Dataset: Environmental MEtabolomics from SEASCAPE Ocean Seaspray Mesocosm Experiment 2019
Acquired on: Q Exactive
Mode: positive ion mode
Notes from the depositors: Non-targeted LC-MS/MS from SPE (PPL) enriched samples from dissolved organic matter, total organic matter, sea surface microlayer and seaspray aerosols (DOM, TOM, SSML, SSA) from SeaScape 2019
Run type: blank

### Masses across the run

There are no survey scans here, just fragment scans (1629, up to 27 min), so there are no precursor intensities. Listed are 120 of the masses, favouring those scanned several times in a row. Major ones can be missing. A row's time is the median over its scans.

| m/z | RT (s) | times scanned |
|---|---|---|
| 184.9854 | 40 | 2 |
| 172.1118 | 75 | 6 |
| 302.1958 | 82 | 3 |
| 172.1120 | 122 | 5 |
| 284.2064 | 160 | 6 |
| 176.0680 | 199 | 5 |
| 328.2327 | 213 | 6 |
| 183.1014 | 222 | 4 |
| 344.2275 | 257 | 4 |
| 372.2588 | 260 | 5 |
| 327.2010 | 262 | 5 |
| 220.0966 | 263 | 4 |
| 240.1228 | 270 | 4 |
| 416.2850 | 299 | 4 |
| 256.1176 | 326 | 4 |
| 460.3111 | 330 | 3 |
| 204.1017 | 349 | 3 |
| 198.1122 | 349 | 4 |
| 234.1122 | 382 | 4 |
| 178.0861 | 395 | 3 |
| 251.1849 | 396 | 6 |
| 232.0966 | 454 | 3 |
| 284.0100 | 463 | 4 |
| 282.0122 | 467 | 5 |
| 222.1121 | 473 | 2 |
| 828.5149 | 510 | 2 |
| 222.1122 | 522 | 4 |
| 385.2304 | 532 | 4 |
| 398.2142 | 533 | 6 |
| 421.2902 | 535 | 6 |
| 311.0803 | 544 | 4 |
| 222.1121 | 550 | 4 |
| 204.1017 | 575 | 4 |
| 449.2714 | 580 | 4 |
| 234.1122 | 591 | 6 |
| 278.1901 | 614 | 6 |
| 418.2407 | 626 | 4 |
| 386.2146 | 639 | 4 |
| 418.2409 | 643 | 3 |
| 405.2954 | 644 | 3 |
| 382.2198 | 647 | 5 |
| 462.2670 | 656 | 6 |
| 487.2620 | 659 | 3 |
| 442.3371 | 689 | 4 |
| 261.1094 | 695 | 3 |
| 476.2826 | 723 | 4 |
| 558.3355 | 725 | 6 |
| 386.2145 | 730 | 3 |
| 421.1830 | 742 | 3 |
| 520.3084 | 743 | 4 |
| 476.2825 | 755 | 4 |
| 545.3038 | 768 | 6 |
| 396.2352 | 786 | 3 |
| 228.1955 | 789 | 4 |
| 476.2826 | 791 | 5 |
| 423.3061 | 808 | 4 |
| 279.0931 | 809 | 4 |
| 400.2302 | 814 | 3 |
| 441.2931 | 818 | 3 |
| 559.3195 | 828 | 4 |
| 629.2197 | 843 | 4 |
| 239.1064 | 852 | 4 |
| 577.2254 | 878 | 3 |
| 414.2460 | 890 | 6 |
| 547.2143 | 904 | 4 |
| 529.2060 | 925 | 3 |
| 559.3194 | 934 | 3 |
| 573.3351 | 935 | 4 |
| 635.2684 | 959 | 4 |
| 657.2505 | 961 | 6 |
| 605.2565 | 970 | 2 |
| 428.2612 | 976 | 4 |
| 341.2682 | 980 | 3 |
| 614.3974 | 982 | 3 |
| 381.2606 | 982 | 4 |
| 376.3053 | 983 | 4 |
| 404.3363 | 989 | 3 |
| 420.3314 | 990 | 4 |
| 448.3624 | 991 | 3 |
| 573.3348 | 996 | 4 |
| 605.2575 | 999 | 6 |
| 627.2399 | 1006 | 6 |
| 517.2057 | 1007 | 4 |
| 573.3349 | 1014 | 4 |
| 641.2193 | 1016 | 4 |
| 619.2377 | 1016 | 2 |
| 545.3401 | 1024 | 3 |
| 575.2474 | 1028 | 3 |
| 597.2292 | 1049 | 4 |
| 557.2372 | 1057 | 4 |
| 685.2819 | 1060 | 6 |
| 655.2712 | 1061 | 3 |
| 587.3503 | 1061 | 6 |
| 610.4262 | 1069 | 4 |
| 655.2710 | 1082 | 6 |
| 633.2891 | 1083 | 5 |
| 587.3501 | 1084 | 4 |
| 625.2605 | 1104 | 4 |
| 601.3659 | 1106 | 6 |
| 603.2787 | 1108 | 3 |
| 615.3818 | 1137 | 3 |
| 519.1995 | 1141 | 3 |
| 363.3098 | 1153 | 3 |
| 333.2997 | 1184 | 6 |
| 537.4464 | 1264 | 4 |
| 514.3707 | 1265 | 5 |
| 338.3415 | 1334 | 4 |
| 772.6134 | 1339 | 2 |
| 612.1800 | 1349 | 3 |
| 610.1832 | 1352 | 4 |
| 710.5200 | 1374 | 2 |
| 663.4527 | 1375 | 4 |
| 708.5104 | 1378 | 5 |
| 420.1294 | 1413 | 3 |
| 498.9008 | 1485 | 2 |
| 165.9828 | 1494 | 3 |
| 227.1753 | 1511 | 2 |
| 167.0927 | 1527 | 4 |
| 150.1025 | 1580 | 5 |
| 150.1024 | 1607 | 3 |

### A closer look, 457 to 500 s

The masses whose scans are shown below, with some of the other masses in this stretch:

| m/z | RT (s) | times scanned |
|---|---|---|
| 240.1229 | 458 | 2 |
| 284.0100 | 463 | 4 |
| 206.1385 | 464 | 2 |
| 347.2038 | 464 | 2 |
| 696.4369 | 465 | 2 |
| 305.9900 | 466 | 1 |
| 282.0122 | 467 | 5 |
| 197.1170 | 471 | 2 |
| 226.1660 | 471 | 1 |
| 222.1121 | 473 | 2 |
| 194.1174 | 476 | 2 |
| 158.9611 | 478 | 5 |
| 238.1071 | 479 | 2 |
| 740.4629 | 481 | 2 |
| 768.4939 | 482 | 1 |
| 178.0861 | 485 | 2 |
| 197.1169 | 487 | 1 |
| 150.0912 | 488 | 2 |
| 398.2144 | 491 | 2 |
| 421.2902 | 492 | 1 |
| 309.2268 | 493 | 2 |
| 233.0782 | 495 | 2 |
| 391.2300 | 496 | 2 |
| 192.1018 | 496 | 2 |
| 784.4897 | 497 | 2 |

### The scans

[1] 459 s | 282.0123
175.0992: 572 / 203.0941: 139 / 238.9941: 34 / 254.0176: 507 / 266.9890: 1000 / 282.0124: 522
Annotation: Likely formula C12H12BrNO2 ([M+H]+, ion C12H13BrNO2+). Likely class: Indoles and derivatives.
Peak formulas, by exact mass:
  282.0124: C12H13BrNO2+ precursor
  266.9890: C11H10BrNO2+•
  254.0176: C11H13BrNO+ loss of CO
  203.0941: C12H13NO2+•
  175.0992: C11H13NO+•

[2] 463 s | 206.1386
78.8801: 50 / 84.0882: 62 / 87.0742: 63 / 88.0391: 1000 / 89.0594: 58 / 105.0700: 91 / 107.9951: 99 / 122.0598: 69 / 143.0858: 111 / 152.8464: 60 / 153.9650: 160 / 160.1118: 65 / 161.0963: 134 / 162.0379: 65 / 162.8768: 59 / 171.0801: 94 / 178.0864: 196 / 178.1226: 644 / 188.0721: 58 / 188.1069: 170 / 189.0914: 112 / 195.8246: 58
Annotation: Best ion formula, uncertain: C9H20NO4+.

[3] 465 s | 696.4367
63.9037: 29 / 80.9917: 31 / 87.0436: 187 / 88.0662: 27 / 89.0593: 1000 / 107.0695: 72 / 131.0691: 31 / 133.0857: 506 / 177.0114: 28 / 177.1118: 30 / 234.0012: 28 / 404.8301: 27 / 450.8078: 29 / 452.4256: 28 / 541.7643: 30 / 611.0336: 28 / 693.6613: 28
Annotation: [M+NH4]+ of C30H62O16, probably HO-PEG15-OH, OCCOCCOCCOCCOCCOCCOCCOCCOCCOCCOCCOCCOCCOCCOCCO. Likely class: Organooxygen compounds.
Peak formulas, by exact mass:
  133.0857: C6H13O3+ from *CCOCCOCCO
  107.0695: C4H11O3+ from *OCCOCCO
  89.0593: C4H9O2+ from *CCOCCO
  87.0436: C4H7O2+
Chance of each structure for C30H62O16 [M+NH4]+:
  HO-PEG15-OH, OCCOCCOCCOCCOCCOCCOCCOCCOCCOCCOCCOCCOCCOCCOCCO: 88%
  none of these: 12%

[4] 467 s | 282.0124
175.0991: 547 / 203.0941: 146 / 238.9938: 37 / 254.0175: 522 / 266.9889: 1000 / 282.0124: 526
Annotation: Likely formula C12H12BrNO2 ([M+H]+, ion C12H13BrNO2+). Likely class: Indoles and derivatives.
Peak formulas, by exact mass:
  282.0124: C12H13BrNO2+ precursor
  266.9889: C11H10BrNO2+•
  254.0175: C11H13BrNO+ loss of CO
  203.0941: C12H13NO2+•
  175.0991: C11H13NO+•

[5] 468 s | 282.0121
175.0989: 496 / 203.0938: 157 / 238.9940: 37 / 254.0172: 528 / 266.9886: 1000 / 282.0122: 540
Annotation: Likely formula C12H12BrNO2 ([M+H]+, ion C12H13BrNO2+). Likely class: Indoles and derivatives.
Peak formulas, by exact mass:
  282.0122: C12H13BrNO2+ precursor
  266.9886: C11H10BrNO2+•
  254.0172: C11H13BrNO+ loss of CO
  203.0938: C12H13NO2+•
  175.0989: C11H13NO+•

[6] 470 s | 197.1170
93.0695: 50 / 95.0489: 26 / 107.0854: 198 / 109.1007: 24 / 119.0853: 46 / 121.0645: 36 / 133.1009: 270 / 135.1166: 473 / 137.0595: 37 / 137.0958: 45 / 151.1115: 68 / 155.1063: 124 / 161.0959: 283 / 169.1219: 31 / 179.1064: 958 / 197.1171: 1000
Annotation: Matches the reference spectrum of Loliolide. Formula C11H16O3, ion [M+H]+, structure CC1(C)CC(O)CC2(C)OC(=O)C=C12. Class: Benzofurans.
Peak formulas, by exact mass:
  197.1171: C11H17O3+ precursor
  179.1064: C11H15O2+ loss of H2O
  169.1219: C10H17O2+ loss of CO
  161.0959: C11H13O+ loss of 2 H2O
  151.1115: C10H15O+ loss of CH2O2
  137.0958: C9H13O+ loss of C2H4O2
  137.0595: C8H9O2+ loss of C3H8O
  135.1166: C10H15+ loss of CH2O3
  133.1009: C10H13+ loss of CH2O2 + H2O
  121.0645: C8H9O+ loss of C3H8O2
  119.0853: C9H11+ loss of C2H6O3
  109.1007: C8H13+ loss of C3H4O3
  107.0854: C8H11+ loss of C3H6O3
  95.0489: C6H7O+
  93.0695: C7H9+

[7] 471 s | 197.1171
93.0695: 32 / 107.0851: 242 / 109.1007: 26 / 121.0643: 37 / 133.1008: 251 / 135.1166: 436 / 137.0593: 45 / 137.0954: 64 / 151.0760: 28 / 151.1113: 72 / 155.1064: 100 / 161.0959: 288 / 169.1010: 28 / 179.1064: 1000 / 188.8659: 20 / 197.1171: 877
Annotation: [M+H]+ of Loliolide (C11H16O3); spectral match. CC1(C)CC(O)CC2(C)OC(=O)C=C12. Compound class: Benzofurans.
Peak formulas, by exact mass:
  197.1171: C11H17O3+ precursor
  179.1064: C11H15O2+ loss of H2O
  161.0959: C11H13O+ loss of 2 H2O
  151.1113: C10H15O+ loss of CH2O2
  151.0760: C9H11O2+ loss of C2H6O
  137.0954: C9H13O+ loss of C2H4O2
  137.0593: C8H9O2+ loss of C3H8O
  135.1166: C10H15+ loss of CH2O3
  133.1008: C10H13+ loss of CH2O2 + H2O
  121.0643: C8H9O+ loss of C3H8O2
  109.1007: C8H13+ loss of C3H4O3
  107.0851: C8H11+ loss of C3H6O3
  93.0695: C7H9+

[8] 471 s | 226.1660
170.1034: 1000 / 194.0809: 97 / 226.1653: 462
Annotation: [M+H]+ of C10H19N5O, probably Terbumeton, CCNc1nc(NC(C)(C)C)nc(OC)n1.
Peak formulas, by exact mass:
  226.1653: C10H20N5O+ precursor
  170.1034: C6H12N5O+ from *Nc1nc(NCC)nc(OC)n1
Chance of each structure for C10H19N5O [M+H]+:
  Terbumeton, CCNc1nc(NC(C)(C)C)nc(OC)n1: 83%
  secbumeton, CCNc1nc(NC(C)CC)nc(OC)n1: 8%
  none of these: 9%

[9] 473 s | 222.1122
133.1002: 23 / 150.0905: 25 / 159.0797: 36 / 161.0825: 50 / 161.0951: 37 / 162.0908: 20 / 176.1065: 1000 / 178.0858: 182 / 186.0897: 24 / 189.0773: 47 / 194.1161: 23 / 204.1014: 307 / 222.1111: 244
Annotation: Likely formula C12H15NO3 ([M+H]+, ion C12H16NO3+).
Peak formulas, by exact mass:
  222.1111: C12H16NO3+ precursor
  204.1014: C12H14NO2+ loss of H2O
  178.0858: C10H12NO2+ loss of C2H4O
  176.1065: C11H14NO+ loss of CH2O2

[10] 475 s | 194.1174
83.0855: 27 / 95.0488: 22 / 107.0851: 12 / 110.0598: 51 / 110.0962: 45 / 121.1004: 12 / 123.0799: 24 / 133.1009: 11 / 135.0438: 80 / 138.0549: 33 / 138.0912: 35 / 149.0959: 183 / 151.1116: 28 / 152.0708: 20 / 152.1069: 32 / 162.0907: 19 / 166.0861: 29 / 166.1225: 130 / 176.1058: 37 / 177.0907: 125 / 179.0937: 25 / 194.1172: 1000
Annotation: Composition C11H16NO2+; not identified further.
Peak formulas, by exact mass:
  194.1172: C11H16NO2+ precursor
  177.0907: C11H13O2+ loss of NH3
  176.1058: C11H14NO+ loss of H2O
  166.1225: C10H16NO+ loss of CO
  166.0861: C9H12NO2+ loss of C2H4
  162.0907: C10H12NO+ loss of CH4O
  152.1069: C9H14NO+ loss of C2H2O
  152.0708: C8H10NO2+ loss of C3H6
  151.1116: C10H15O+ loss of HNCO
  149.0959: C10H13O+ loss of CH3NO
  138.0912: C8H12NO+ loss of C3H4O
  138.0549: C7H8NO2+ loss of C4H8
  135.0438: C8H7O2+ loss of C3H9N
  133.1009: C10H13+ loss of CH3NO2
  123.0799: C8H11O+ loss of C3H5NO
  121.1004: C9H13+ loss of C2H3NO2
  110.0962: C7H12N+ loss of C4H4O2
  110.0598: C6H8NO+ loss of C5H8O
  107.0851: C8H11+ loss of C3H5NO2
  95.0488: C6H7O+ loss of C5H9NO
  83.0855: C6H11+

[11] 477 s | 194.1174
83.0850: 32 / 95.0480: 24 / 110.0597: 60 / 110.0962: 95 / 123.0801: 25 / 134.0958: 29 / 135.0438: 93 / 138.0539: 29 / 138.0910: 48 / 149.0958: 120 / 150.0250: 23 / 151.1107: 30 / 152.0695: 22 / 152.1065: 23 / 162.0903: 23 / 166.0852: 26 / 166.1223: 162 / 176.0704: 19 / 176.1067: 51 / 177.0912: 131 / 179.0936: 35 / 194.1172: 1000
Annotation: Composition C11H16NO2+; not identified further.
Peak formulas, by exact mass:
  194.1172: C11H16NO2+ precursor
  177.0912: C11H13O2+ loss of NH3
  176.1067: C11H14NO+ loss of H2O
  166.1223: C10H16NO+ loss of CO
  166.0852: C9H12NO2+ loss of C2H4
  162.0903: C10H12NO+ loss of CH4O
  152.1065: C9H14NO+ loss of C2H2O
  152.0695: C8H10NO2+ loss of C3H6
  151.1107: C10H15O+ loss of HNCO
  149.0958: C10H13O+ loss of CH3NO
  138.0910: C8H12NO+ loss of C3H4O
  138.0539: C7H8NO2+ loss of C4H8
  135.0438: C8H7O2+ loss of C3H9N
  134.0958: C9H12N+ loss of C2H4O2
  123.0801: C8H11O+ loss of C3H5NO
  110.0962: C7H12N+ loss of C4H4O2
  110.0597: C6H8NO+ loss of C5H8O
  95.0480: C6H7O+ loss of C5H9NO
  83.0850: C6H11+

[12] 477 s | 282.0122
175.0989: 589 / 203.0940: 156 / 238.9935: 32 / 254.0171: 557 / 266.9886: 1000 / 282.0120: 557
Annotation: Likely formula C12H12BrNO2 ([M+H]+, ion C12H13BrNO2+). Likely class: Indoles and derivatives.
Peak formulas, by exact mass:
  282.0120: C12H13BrNO2+ precursor
  266.9886: C11H10BrNO2+•
  254.0171: C11H13BrNO+ loss of CO
  203.0940: C12H13NO2+•
  175.0989: C11H13NO+•

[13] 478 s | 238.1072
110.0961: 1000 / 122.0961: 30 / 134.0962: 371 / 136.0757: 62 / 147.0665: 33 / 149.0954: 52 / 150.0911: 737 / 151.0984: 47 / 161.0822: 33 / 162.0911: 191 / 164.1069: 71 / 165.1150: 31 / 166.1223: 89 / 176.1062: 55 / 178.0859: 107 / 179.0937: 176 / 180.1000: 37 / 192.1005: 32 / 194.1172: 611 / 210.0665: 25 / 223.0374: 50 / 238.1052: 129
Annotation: Likely formula C12H15NO4 ([M+H]+, ion C12H16NO4+).
Peak formulas, by exact mass:
  238.1052: C12H16NO4+ precursor
  194.1172: C11H16NO2+ loss of CO2
  179.0937: C10H13NO2+•
  178.0859: C10H12NO2+ loss of C2H4O2
  176.1062: C11H14NO+ loss of CH2O3
  166.1223: C10H16NO+ loss of C2O3
  164.1069: C10H14NO+ loss of C2H2O3
  162.0911: C10H12NO+ loss of C2H4O3
  150.0911: C9H12NO+ loss of C3H4O3
  149.0954: C10H13O+ loss of C2H3NO3
  136.0757: C8H10NO+
  134.0962: C9H12N+
  110.0961: C7H12N+

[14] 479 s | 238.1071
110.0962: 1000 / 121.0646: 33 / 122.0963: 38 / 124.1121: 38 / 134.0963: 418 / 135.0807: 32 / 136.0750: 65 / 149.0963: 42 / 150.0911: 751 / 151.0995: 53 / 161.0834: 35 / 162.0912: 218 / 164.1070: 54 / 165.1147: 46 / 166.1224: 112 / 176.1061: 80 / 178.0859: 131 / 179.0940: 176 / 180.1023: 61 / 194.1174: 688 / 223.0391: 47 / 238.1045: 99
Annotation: Likely formula C12H15NO4 ([M+H]+, ion C12H16NO4+).
Peak formulas, by exact mass:
  238.1045: C12H16NO4+ precursor
  194.1174: C11H16NO2+ loss of CO2
  180.1023: C10H14NO2+ loss of C2H2O2
  179.0940: C10H13NO2+•
  178.0859: C10H12NO2+ loss of C2H4O2
  176.1061: C11H14NO+ loss of CH2O3
  166.1224: C10H16NO+ loss of C2O3
  164.1070: C10H14NO+ loss of C2H2O3
  162.0912: C10H12NO+ loss of C2H4O3
  150.0911: C9H12NO+ loss of C3H4O3
  149.0963: C10H13O+ loss of C2H3NO3
  136.0750: C8H10NO+
  134.0963: C9H12N+
  110.0962: C7H12N+

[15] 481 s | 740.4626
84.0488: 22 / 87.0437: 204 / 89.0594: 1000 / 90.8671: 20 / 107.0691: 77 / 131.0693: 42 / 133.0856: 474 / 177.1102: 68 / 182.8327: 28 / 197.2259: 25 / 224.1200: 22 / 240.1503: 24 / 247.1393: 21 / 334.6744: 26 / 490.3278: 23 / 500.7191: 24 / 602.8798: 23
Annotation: [M+NH4]+ of C32H66O17, probably HO-PEG16-OH, OCCOCCOCCOCCOCCOCCOCCOCCOCCOCCOCCOCCOCCOCCOCCOCCO. Likely class: Organooxygen compounds.
Peak formulas, by exact mass:
  133.0856: C6H13O3+ from *CCOCCOCCO
  131.0693: C6H11O3+
  107.0691: C4H11O3+ from *OCCOCCO
  89.0594: C4H9O2+ from *CCOCCO
  87.0437: C4H7O2+
Chance of each structure for C32H66O17 [M+NH4]+:
  HO-PEG16-OH, OCCOCCOCCOCCOCCOCCOCCOCCOCCOCCOCCOCCOCCOCCOCCOCCO: 83%
  none of these: 17%

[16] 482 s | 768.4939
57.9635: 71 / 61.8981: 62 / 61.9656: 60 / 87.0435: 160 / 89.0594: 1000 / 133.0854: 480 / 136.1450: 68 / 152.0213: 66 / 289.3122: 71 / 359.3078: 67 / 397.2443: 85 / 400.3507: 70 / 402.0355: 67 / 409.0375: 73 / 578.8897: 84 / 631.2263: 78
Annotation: Likely formula C34H70O17 ([M+NH4]+, ion C34H74NO17+). Likely class: Organooxygen compounds.
Peak formulas, by exact mass:
  133.0854: C6H13O3+
  89.0594: C4H9O2+
  87.0435: C4H7O2+
Chance of each structure for C34H70O17 [M+NH4]+:
  CCOCCOCCOCCOCCOCCOCCOCCOCCOCCOCCOCCOCCOCCOCCOCCOCCO (in silico): 14%
  none of these: 86%

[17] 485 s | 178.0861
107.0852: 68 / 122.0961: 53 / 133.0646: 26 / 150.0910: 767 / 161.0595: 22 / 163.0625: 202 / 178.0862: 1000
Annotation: Likely formula C10H11NO2 ([M+H]+, ion C10H12NO2+).
Peak formulas, by exact mass:
  178.0862: C10H12NO2+ precursor
  163.0625: C9H9NO2+•
  150.0910: C9H12NO+ loss of CO
  122.0961: C8H12N+ loss of C2O2
  107.0852: C8H11+ loss of C2HNO2

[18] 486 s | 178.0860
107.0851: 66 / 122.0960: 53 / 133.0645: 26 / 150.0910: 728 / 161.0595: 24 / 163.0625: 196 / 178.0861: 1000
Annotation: Likely formula C10H11NO2 ([M+H]+, ion C10H12NO2+).
Peak formulas, by exact mass:
  178.0861: C10H12NO2+ precursor
  163.0625: C9H9NO2+•
  150.0910: C9H12NO+ loss of CO
  122.0960: C8H12N+ loss of C2O2
  107.0851: C8H11+ loss of C2HNO2

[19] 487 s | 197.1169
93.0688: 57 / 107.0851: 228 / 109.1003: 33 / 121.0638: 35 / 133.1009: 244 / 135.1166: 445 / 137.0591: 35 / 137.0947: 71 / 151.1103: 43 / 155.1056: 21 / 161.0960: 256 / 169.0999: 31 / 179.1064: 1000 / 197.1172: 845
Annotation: C11H16O3, seen as [M+H]+. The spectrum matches Loliolide, CC1(C)CC(O)CC2(C)OC(=O)C=C12 (MSI level 2). (Organoheterocyclic compounds / Benzofurans).
Peak formulas, by exact mass:
  197.1172: C11H17O3+ precursor
  179.1064: C11H15O2+ loss of H2O
  161.0960: C11H13O+ loss of 2 H2O
  137.0591: C8H9O2+ loss of C3H8O
  135.1166: C10H15+ loss of CH2O3
  133.1009: C10H13+ loss of CH2O2 + H2O
  121.0638: C8H9O+ loss of C3H8O2
  109.1003: C8H13+ loss of C3H4O3
  107.0851: C8H11+ loss of C3H6O3
  93.0688: C7H9+

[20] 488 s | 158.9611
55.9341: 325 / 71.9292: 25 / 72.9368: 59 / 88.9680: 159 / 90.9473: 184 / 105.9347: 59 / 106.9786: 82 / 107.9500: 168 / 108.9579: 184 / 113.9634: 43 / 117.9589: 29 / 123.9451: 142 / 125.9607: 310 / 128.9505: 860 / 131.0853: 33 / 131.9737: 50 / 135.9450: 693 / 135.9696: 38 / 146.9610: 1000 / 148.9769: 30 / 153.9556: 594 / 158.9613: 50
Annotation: Reads as inorganic or metal-containing ion.

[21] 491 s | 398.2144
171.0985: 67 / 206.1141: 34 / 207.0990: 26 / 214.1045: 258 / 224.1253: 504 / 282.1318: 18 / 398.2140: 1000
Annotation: Likely formula C18H33NO7 ([M+Na]+, ion C18H33NNaO7+).
Peak formulas, by exact mass:
  398.2140: C18H33NNaO7+ precursor
  224.1253: C10H19NNaO3+
  214.1045: C8H17NNaO4+
  207.0990: C10H16NaO3+
  206.1141: C10H17NNaO2+
  171.0985: C7H16NaO3+

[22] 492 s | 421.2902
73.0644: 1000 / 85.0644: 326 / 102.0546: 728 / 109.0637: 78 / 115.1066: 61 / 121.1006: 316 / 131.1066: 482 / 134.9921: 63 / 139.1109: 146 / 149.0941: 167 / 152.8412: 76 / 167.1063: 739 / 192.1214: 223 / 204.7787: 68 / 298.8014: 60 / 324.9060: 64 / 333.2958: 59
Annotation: Candidate ion formulas, none certain: C20H41N2O7+ 0.51. Assuming C20H41N2O7+: peaks explained: 167.1063 C10H15O2+, 139.1109 C9H15O+, 134.9921 C3H3O6+, 131.1066 C7H15O2+, 121.1006 C9H13+, 109.0637 C7H9O+, 102.0546 C4H8NO2+, 85.0644 C5H9O+, 73.0644 C4H9O+. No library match.

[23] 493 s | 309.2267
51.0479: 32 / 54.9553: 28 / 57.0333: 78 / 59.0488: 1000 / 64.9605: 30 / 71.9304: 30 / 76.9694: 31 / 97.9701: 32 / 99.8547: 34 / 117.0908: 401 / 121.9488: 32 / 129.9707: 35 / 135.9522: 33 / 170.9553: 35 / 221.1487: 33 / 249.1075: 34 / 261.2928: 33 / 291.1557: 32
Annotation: Tentatively PPG (5), CC(O)COC(C)COC(C)COC(C)COC(C)CO or a related isomer (C15H32O6, [M+H]+). This scan alone may not settle the call.
Peak formulas, by exact mass:
  117.0908: C6H13O2+
  59.0488: C3H7O+
  57.0333: C3H5O+
Chance of each structure for C15H32O6 [M+H]+:
  PPG (5), CC(O)COC(C)COC(C)COC(C)COC(C)CO: 42%
  CC(O)COC(C)COCC(C)OCC(C)OCC(C)O: 6%
  none of these: 52%

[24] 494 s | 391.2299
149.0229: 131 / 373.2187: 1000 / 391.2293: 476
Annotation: Best ion formula, uncertain: C17H36NaO8+.
Peak formulas, by exact mass:
  391.2293: C17H36NaO8+ precursor
  373.2187: C17H34NaO7+ loss of H2O

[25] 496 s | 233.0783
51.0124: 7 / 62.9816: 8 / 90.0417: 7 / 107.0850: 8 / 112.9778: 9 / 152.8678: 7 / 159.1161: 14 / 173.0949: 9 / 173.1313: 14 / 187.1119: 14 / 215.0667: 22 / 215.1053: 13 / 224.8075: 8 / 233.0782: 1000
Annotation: Best ion formula, uncertain: C11H14NaO4+. This scan alone may not settle the call.

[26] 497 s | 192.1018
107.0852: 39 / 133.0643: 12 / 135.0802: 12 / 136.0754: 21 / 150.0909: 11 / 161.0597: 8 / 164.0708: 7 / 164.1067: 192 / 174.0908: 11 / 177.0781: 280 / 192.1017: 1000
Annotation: Composition C11H14NO2+; not identified further.
Peak formulas, by exact mass:
  192.1017: C11H14NO2+ precursor
  177.0781: C10H11NO2+•
  164.1067: C10H14NO+ loss of CO
  136.0754: C8H10NO+ loss of C3H4O
  135.0802: C9H11O+ loss of C2H3NO
  133.0643: C9H9O+ loss of C2H5NO
  107.0852: C8H11+ loss of C3H3NO2

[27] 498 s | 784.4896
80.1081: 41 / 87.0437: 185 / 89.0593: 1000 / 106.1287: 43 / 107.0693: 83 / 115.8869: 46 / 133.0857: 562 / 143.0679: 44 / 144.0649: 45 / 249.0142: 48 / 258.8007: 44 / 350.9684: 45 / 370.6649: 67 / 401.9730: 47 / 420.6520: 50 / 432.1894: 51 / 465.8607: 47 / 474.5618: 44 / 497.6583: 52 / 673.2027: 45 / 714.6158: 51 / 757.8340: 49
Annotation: [M+NH4]+ of C34H70O18, probably HO-PEG17-OH, OCCOCCOCCOCCOCCOCCOCCOCCOCCOCCOCCOCCOCCOCCOCCOCCOCCO. Likely class: Organooxygen compounds.
Peak formulas, by exact mass:
  133.0857: C6H13O3+ from *CCOCCOCCO
  107.0693: C4H11O3+ from *OCCOCCO
  89.0593: C4H9O2+ from *CCOCCO
  87.0437: C4H7O2+
Chance of each structure for C34H70O18 [M+NH4]+:
  HO-PEG17-OH, OCCOCCOCCOCCOCCOCCOCCOCCOCCOCCOCCOCCOCCOCCOCCOCCOCCO: 82%
  none of these: 18%

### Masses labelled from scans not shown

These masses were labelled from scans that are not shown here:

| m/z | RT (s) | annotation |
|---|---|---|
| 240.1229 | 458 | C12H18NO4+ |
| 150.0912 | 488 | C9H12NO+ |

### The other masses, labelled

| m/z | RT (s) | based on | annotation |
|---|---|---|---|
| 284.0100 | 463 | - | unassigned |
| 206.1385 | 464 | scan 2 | tentatively C9H20NO4+ |
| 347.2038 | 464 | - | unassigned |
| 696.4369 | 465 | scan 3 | likely HO-PEG15-OH, C30H62O16 [M+NH4]+, usually a lab contaminant |
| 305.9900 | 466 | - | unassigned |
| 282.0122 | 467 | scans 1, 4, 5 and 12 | probably C12H12BrNO2 [M+H]+ |
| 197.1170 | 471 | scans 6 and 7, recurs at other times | putatively Loliolide, C11H16O3 [M+H]+ (perhaps background, or a peak's tail) |
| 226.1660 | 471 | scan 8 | likely Terbumeton, C10H19N5O [M+H]+ |
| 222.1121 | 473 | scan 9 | probably C12H15NO3 [M+H]+ |
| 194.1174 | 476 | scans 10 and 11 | C11H16NO2+ |
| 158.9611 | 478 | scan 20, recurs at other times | probably an inorganic or metal-containing ion (perhaps background, or a peak's tail) |
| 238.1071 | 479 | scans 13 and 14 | probably C12H15NO4 [M+H]+ |
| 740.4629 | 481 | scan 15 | likely HO-PEG16-OH, C32H66O17 [M+NH4]+, usually a lab contaminant |
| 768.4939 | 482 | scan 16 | probably C34H70O17 [M+NH4]+ |
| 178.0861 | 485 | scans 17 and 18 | probably C10H11NO2 [M+H]+ |
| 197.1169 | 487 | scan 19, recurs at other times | putatively Loliolide, C11H16O3 [M+H]+ (perhaps background, or a peak's tail) |
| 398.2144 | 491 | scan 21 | probably C18H33NO7 [M+Na]+ |
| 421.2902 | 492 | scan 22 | unassigned |
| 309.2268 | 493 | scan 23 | tentatively PPG (5) or an isomer, C15H32O6 [M+H]+, usually a lab contaminant |
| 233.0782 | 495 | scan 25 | tentatively C11H14NaO4+ |
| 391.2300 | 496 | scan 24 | tentatively C17H36NaO8+ |
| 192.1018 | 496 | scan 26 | C11H14NO2+ |
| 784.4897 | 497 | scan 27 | likely HO-PEG17-OH, C34H70O18 [M+NH4]+, usually a lab contaminant |